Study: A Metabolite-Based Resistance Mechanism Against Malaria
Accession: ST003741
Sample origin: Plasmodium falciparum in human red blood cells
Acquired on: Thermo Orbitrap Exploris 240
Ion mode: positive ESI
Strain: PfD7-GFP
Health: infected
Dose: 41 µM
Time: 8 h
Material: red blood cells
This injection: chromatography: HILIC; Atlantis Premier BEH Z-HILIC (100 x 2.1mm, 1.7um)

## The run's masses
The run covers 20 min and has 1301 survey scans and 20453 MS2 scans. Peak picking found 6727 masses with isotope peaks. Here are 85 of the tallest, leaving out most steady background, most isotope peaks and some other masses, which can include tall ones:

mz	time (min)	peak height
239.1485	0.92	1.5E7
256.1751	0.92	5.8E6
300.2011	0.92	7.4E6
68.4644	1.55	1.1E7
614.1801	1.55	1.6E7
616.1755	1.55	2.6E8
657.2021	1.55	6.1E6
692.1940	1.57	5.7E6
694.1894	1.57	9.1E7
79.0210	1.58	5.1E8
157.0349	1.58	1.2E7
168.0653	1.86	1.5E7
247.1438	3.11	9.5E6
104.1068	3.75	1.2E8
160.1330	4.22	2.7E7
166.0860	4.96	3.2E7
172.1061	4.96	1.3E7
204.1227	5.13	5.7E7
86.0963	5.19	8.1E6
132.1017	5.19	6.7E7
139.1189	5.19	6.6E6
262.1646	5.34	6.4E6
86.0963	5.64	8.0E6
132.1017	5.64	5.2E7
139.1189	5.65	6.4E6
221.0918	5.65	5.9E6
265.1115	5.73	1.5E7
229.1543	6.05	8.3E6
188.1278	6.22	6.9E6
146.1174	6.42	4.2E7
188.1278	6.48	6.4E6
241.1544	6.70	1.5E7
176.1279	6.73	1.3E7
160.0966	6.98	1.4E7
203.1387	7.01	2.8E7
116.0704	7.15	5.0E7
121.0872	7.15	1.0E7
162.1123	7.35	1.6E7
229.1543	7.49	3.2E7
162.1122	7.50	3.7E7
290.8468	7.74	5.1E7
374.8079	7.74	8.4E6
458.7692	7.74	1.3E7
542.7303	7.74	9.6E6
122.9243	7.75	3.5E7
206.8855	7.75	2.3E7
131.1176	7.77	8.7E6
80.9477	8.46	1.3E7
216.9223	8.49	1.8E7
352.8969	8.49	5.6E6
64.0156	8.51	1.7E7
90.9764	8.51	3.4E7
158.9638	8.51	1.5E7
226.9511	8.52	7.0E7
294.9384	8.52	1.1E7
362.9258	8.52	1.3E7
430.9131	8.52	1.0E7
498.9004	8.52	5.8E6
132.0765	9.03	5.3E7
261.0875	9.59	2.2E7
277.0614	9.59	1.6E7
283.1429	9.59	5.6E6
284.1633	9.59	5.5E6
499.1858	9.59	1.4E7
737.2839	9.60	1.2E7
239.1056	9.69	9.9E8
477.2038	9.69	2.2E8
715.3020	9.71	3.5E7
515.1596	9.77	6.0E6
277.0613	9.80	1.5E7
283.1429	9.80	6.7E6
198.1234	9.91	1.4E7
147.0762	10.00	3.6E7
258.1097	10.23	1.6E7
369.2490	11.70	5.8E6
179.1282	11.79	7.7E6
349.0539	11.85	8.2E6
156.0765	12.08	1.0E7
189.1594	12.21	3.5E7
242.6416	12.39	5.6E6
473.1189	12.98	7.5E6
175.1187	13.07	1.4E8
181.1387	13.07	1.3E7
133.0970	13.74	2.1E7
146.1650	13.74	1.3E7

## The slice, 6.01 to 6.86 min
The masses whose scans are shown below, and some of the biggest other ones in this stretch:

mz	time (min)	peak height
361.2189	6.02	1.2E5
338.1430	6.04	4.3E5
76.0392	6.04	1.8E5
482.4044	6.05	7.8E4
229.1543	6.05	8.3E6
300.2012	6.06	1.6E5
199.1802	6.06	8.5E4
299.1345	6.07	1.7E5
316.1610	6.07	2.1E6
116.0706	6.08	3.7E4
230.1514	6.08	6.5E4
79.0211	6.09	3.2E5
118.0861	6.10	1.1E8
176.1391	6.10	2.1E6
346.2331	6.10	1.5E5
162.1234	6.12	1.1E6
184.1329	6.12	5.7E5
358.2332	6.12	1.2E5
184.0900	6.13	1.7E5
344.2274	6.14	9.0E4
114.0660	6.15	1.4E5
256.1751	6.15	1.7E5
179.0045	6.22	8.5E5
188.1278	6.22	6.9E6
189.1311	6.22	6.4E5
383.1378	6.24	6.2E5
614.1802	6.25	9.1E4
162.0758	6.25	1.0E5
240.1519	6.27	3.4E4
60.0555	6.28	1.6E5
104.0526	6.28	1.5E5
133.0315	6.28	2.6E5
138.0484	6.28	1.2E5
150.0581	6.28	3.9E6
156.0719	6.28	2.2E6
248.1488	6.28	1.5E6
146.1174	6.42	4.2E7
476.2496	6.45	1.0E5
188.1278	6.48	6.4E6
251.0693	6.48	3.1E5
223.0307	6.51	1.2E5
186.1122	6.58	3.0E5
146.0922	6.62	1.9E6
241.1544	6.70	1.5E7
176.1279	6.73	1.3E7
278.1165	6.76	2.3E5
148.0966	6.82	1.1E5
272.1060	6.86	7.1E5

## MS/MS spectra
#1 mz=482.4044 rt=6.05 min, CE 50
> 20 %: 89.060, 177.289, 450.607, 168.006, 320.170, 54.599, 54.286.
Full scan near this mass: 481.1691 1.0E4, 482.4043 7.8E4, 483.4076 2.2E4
Tentative composition C25H56NO7+. A better scan would help confirm this. Much of the strong signal is not assigned to this ion.

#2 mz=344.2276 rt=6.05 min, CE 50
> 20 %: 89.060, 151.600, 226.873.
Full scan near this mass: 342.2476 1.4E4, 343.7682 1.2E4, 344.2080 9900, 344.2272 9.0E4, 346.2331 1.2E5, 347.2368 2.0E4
Tentative composition C14H34NO8+. A better scan would help confirm this. Much of the strong signal is not assigned to this ion.

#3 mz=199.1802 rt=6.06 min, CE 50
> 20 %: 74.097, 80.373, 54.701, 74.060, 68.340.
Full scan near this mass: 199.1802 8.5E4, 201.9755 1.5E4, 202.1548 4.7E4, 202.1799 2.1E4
C11H23N2O+; most likely C11H22N2O as [M+H]+. No structure assigned. A better scan would help confirm this. Confidence 0.85.
Chance of each structure for C11H22N2O [M+H]+:
  3-cyclohexyl-1,1-diethylurea, CCN(CC)C(=O)NC1CCCCC1: 34%
  other: 66%
Annotated peaks:
  74.060: C3H8NO+
  74.097: C4H12N+

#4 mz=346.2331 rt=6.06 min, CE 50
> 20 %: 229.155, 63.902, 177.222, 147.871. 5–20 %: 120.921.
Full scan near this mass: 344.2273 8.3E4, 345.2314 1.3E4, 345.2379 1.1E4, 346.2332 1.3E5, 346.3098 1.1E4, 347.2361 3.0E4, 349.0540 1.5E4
Ion formula C16H32N3O5+; adduct and structure open. A better scan would help confirm this. Confidence 0.97.
Annotated peaks:
  229.155: C11H21N2O3+

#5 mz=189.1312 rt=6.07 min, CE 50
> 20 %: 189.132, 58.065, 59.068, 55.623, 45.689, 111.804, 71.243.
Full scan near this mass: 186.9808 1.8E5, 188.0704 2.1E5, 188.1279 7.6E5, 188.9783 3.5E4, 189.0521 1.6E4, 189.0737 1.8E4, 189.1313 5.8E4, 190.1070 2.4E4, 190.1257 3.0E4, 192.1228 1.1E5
Ion formula C9H18NO3+; adduct and structure open. What was isolated is the M+1 isotope of that ion. The spectrum may be mixed.

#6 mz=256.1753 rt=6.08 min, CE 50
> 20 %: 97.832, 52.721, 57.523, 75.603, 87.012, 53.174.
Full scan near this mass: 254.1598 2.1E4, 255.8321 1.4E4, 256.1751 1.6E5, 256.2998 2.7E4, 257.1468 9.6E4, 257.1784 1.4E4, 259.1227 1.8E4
Ion formula C10H26NO6+; adduct and structure open. Another ion of the same compound would help confirm this. Much of the strong signal is not assigned to this ion.

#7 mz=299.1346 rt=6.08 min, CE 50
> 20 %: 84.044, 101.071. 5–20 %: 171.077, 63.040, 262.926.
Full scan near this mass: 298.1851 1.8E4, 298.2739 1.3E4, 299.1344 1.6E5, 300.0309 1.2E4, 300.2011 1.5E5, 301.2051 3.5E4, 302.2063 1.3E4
C12H19N4O5+; most likely C12H18N4O5 as [M+H]+. No structure assigned. Confidence 0.74.
Chance of each structure for C12H18N4O5 [M+H]+:
  CC(=O)NC(CCC(N)=O)C(=O)NC1CCC(=O)NC1=O (in silico): 16%
  CC(=O)NC(CCC(N)=O)C(=O)NC(=O)C1CCC(=O)N1 (in silico): 3%
  other: 81%
Annotated peaks:
  84.044: C4H6NO+
  101.071: C4H9N2O+
  171.077: C7H11N2O3+

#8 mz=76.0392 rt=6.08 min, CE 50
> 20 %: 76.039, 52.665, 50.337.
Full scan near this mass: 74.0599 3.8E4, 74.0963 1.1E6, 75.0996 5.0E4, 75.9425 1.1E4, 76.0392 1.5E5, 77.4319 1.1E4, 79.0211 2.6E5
Ion formula C2H6NO2+; adduct and structure open. A better scan would help confirm this. Much of the strong signal is not assigned to this ion.

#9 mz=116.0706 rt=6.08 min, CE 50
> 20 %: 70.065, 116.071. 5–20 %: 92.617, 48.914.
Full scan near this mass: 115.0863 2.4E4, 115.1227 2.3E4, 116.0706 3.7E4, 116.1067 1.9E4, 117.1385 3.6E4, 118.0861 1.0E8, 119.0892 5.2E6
Ion formula C5H10NO2+; adduct and structure open. Confidence 0.98. Likely class: Carboxylic acids and derivatives. A better scan would help confirm this.
Chance of each structure for C5H9NO2 [M+H]+:
  Proline, O=C(O)C1CCCN1: 33%
  other: 67%
Annotated peaks:
  70.065: C4H8N+ (CH2O2 lost)
  116.071: precursor

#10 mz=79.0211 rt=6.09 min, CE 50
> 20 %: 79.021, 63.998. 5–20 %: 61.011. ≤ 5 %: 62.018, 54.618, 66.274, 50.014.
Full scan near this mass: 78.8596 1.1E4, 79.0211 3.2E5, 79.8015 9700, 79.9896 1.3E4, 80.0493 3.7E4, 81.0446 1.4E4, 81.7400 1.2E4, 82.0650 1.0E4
Dimethyl sulfoxide, C[S+](C)[O-]; C2H6OS, [M+H]+. No standard was run. Confidence 0.90.
Chance of each structure for C2H6OS [M+H]+:
  Dimethyl sulfoxide, C[S+](C)[O-]: 90%
  other: 10%
Annotated peaks:
  61.011: C2H5S+ (H2O lost)
  79.021: precursor

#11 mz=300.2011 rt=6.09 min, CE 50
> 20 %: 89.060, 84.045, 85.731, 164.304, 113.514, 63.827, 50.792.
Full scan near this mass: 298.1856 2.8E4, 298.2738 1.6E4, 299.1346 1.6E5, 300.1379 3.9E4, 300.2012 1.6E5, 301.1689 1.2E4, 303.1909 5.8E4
Tentative composition C12H30NO7+. A better scan would help confirm this. Much of the strong signal is not assigned to this ion.

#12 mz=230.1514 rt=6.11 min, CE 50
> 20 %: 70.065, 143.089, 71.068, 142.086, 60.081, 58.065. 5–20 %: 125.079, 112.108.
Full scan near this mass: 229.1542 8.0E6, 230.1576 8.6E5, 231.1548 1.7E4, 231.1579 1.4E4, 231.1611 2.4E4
Unassigned. The spectrum may be mixed.

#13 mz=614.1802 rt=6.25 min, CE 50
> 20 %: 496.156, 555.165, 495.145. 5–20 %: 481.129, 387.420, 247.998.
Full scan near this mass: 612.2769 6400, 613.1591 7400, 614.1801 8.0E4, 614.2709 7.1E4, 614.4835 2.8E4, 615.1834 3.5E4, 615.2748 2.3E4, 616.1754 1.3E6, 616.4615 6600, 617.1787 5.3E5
No confident match or formula. The spectrum may be mixed.

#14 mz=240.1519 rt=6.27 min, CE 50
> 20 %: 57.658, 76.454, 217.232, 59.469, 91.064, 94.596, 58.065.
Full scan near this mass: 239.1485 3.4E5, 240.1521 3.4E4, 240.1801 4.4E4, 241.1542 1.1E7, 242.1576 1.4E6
Tentative composition C10H23O6+. What was isolated is the M+1 isotope of that ion. The spectrum may be mixed.

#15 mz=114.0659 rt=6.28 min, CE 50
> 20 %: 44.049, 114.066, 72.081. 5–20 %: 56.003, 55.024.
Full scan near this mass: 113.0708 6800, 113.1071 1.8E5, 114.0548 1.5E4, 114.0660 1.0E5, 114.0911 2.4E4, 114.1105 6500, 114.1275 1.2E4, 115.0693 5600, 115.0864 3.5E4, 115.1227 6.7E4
Ion formula C4H8N3O+; adduct and structure open. Confidence 0.95.
Chance of each structure for C4H7N3O [M+H]+:
  Creatinine, CN1CC(=O)NC1=N: 34%
  other: 66%
Annotated peaks:
  44.049: C2H6N+ (C2H2N2O lost)
  114.066: precursor

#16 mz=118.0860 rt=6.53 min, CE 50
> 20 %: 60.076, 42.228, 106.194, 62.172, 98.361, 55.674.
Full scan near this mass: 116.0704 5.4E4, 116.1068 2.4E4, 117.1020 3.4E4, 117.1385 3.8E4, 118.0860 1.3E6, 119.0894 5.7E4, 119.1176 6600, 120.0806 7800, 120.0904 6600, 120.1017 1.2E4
Tentative composition C5H12NO2+. May be an in-source fragment. Much of the strong signal is not assigned to this ion.

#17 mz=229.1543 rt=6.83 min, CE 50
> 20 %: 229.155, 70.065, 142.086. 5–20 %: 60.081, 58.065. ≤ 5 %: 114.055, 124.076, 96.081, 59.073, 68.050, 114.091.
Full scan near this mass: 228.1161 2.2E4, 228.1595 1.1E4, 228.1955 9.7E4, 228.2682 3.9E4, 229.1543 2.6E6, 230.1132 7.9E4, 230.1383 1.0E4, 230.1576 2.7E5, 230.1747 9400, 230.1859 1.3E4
[M]+ of C11H21N2O3; best candidate, uncertain: Tmap, CC(C(=O)N1CCCC1C(=O)[O-])[N+](C)(C)C. Confidence 0.70. Likely class: Carboxylic acids and derivatives.
Chance of each structure for C11H20N2O3 [M]+:
  Tmap, CC(C(=O)N1CCCC1C(=O)[O-])[N+](C)(C)C: 70%
  other: 30%
Annotated peaks:
  58.065: C3H8N+
  60.081: C3H10N+
  70.065: C4H8N+
  96.081: C6H10N+
  114.055: C5H8NO2+
  124.076: C7H10NO+
  142.086: C7H12NO2+ (C4H9NO lost)
  229.155: precursor

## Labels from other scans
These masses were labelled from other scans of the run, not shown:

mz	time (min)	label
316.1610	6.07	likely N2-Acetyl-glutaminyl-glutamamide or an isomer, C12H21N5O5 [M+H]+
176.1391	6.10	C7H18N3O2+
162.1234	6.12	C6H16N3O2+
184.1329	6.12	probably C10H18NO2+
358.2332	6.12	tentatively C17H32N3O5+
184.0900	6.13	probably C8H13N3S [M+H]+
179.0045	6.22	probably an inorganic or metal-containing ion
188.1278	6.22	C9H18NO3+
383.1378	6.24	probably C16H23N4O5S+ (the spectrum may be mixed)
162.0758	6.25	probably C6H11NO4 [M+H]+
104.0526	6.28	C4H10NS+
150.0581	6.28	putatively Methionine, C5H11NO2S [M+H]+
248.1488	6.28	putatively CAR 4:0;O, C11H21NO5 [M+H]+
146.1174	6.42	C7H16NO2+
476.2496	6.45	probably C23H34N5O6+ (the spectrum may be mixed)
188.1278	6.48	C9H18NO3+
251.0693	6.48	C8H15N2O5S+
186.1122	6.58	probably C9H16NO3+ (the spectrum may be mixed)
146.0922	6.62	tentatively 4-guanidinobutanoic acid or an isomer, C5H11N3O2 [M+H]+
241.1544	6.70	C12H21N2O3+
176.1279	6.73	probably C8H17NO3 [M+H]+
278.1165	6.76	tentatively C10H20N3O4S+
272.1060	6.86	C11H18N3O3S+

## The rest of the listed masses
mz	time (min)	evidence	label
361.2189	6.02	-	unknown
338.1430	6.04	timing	probably [M+Na]+ of the molecule that gives 316.1610 (likely N2-Acetyl-glutaminyl-glutamamide or an isomer)
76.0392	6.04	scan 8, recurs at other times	probably C2H6NO2+ (the spectrum may be mixed) (perhaps background, or a peak's tail)
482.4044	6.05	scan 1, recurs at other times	tentatively C25H56NO7+ (the spectrum may be mixed) (perhaps background, or a peak's tail)
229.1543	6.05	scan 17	tentatively Tmap, C11H21N2O3 [M]+
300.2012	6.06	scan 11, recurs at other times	tentatively C12H30NO7+ (the spectrum may be mixed) (perhaps background, or a peak's tail)
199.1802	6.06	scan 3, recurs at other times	probably C11H22N2O [M+H]+ (perhaps background, or a peak's tail)
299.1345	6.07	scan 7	probably C12H18N4O5 [M+H]+
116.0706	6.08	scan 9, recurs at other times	probably C5H10NO2+ (perhaps background, or a peak's tail)
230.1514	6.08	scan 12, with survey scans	probably an isotope peak of 229.1543
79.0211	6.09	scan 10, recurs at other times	Dimethyl sulfoxide, C2H6OS [M+H]+, usually a lab contaminant (perhaps background, or a peak's tail)
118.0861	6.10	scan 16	tentatively C5H12NO2+ (the spectrum may be mixed)
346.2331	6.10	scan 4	probably C16H32N3O5+
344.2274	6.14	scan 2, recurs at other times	tentatively C14H34NO8+ (the spectrum may be mixed) (perhaps background, or a peak's tail)
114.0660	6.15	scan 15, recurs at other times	C4H8N3O+ (perhaps background, or a peak's tail)
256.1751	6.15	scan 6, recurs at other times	probably C10H26NO6+ (the spectrum may be mixed) (perhaps background, or a peak's tail)
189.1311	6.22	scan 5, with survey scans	probably an isotope peak of 188.1278
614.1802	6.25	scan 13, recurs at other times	unknown (perhaps background, or a peak's tail)
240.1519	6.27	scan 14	perhaps an isotope peak of C10H23O6+
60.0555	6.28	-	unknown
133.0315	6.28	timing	probably [M+H-NH3]+ of the molecule that gives 150.0581 (putatively Methionine)
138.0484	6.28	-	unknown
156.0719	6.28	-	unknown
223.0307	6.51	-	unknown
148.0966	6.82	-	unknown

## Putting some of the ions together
- At 6.07 min, 2 masses probably come from one molecule, likely N2-Acetyl-glutaminyl-glutamamide or an isomer (C12H21N5O5): 316.1610 [M+H]+ and 338.1430 [M+Na]+.
- At 6.28 min, 2 masses probably come from one molecule, putatively Methionine (C5H11NO2S): 150.0581 [M+H]+ and 133.0315 [M+H-NH3]+.